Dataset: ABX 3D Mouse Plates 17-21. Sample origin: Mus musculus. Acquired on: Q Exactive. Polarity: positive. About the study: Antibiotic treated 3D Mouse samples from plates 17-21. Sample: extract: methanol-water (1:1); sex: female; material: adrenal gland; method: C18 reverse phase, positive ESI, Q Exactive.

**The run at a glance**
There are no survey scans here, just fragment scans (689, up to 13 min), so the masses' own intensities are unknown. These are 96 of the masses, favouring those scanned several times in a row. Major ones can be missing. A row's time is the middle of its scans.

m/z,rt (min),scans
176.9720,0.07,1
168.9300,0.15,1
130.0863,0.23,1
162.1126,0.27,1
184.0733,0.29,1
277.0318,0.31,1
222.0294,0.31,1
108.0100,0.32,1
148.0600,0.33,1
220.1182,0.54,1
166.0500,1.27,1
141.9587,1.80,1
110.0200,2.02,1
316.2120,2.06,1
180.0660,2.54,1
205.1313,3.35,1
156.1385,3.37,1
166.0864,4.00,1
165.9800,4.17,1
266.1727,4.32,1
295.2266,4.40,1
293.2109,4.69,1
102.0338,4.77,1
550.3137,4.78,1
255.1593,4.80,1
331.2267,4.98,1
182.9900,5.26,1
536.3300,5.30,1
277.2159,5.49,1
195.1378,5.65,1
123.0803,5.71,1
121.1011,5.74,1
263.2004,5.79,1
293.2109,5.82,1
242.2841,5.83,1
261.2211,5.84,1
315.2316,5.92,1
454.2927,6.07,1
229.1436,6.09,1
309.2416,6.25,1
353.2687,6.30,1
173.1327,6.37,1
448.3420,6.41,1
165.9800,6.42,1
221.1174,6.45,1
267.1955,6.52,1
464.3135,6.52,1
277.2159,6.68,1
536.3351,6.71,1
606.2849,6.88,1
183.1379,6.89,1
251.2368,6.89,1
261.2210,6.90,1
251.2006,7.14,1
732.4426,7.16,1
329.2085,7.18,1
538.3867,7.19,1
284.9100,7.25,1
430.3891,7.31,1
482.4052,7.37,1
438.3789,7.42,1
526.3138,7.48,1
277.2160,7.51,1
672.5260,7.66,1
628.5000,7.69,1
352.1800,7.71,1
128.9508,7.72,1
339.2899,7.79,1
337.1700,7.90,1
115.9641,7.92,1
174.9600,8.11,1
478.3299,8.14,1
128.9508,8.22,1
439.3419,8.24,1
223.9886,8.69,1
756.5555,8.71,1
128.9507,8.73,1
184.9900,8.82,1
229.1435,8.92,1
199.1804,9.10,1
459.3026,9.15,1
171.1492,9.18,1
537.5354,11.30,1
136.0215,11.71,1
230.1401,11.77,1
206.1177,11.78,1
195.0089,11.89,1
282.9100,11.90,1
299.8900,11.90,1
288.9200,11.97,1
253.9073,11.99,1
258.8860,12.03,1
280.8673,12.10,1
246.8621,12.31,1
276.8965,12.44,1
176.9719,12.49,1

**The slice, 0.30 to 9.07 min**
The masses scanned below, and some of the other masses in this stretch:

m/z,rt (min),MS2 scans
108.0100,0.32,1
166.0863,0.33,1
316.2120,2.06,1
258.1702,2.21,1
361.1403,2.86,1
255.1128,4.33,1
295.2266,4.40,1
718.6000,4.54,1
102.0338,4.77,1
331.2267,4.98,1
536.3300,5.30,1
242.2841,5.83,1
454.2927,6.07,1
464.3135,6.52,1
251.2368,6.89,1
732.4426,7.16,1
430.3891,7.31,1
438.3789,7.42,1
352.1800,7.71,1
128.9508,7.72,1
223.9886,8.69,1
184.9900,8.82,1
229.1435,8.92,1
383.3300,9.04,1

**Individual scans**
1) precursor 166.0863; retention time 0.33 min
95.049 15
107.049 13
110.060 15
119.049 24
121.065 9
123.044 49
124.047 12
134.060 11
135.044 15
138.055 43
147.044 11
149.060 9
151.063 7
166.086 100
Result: The ion is C9H12NO2+.
Peaks: 95.049 C6H7O+ (C3H5NO lost); 107.049 C7H7O+ (C2H5NO lost); 110.060 C6H8NO+ (C3H4O lost); 119.049 C8H7O+ (CH5NO lost); 121.065 C8H9O+ (CH3NO lost); 123.044 C7H7O2+ (C2H5N lost); 134.060 C8H8NO+ (CH4O lost); 135.044 C8H7O2+ (CH5N lost); 138.055 C7H8NO2+ (C2H4 lost); 149.060 C9H9O2+ (NH3 lost); 151.063 C8H9NO2+•; 166.086 precursor
Chance of each structure for C9H13NO3 [M+H-H2O]+: Epinephrine, CNCC(O)c1ccc(O)c(O)c1 (0.25); none of these (0.75)

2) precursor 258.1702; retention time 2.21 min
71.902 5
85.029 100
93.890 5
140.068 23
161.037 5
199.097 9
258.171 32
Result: The ion is C13H24NO4+.
Peaks: 85.029 C4H5O2+; 199.097 C10H15O4+ (C3H9N lost); 258.171 precursor

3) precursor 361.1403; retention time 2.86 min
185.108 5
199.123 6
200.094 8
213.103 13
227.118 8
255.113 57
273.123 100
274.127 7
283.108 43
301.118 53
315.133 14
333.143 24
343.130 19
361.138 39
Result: C18H21N2O6+; most likely C18H20N2O6 as [M+H]+. No structure assigned.
Peaks: 185.108 C12H13N2+; 199.123 C13H15N2+; 213.103 C13H13N2O+; 227.118 C14H15N2O+; 255.113 C15H15N2O2+; 273.123 C15H17N2O3+ (C3H4O3 lost); 283.108 C16H15N2O3+ (C2H6O3 lost); 301.118 C16H17N2O4+ (C2H4O2 lost); 361.138 precursor
Chance of each structure for C18H20N2O6 [M+H]+: CC1=C(CCC(=O)O)C(=Cc2[nH]c(C=O)c(C)c2CCC(=O)O)NC1=O (in silico) (0.09); Cc1c(-c2[nH]c(C=O)c(CCC(=O)O)c2C)[nH]c(C=O)c1CCC(=O)O (in silico) (0.03); Cc1c(C=O)[nH]c(-c2[nH]c(C=O)c(C)c2CCC(=O)O)c1CCC(=O)O (in silico) (0.03); none of these (0.85)

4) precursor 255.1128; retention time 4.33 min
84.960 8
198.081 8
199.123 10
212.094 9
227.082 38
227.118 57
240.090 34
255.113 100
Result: C15H15N2O2+; most likely C15H14N2O2 as [M+H]+. No structure assigned.
Peaks: 199.123 C13H15N2+ (C2O2 lost); 212.094 C13H12N2O+•; 227.082 C13H11N2O2+ (C2H4 lost); 227.118 C14H15N2O+ (CO lost); 240.090 C14H12N2O2+•; 255.113 precursor

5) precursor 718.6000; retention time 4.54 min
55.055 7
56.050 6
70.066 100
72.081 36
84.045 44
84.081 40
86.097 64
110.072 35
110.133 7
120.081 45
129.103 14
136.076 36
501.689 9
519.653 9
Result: By mass alone: 136.076 C8H10NO+, 129.103 C6H13N2O+, 86.097 C5H12N+, 84.081 C5H10N+, 84.045 C4H6NO+, 72.081 C4H10N+, 70.066 C4H8N+. No confident formula. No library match.

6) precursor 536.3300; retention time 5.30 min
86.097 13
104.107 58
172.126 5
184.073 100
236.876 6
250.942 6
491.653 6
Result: By mass alone: 104.107 C5H14NO+, 86.097 C5H12N+. No confident formula. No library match.

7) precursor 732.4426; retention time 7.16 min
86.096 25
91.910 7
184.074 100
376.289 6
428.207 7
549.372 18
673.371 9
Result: By mass alone: 86.096 C5H12N+. Ranked ion formulas (unconfirmed): C39H62N3O10+, score 0.14. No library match.

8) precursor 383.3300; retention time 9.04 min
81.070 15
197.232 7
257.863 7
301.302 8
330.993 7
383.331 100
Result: The ion is C27H43O+. This scan alone may not settle the call.

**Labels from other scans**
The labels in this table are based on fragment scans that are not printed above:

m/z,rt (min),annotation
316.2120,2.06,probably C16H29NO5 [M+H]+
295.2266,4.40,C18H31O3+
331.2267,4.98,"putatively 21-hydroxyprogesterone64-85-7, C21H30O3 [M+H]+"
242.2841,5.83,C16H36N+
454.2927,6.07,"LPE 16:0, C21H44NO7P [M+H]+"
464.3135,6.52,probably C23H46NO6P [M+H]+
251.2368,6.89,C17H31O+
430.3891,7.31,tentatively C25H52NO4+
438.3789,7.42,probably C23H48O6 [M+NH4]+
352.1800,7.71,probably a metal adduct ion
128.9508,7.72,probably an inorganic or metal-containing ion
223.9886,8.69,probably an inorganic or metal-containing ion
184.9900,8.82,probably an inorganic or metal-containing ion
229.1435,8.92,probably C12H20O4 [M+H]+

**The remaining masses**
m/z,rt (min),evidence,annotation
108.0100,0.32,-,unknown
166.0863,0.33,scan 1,C9H12NO2+
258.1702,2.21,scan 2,C13H24NO4+
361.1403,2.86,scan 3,probably C18H20N2O6 [M+H]+
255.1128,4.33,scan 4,probably C15H14N2O2 [M+H]+
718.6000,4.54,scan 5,unknown
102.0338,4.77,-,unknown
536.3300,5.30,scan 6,unknown
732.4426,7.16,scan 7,unknown
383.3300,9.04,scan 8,probably C27H43O+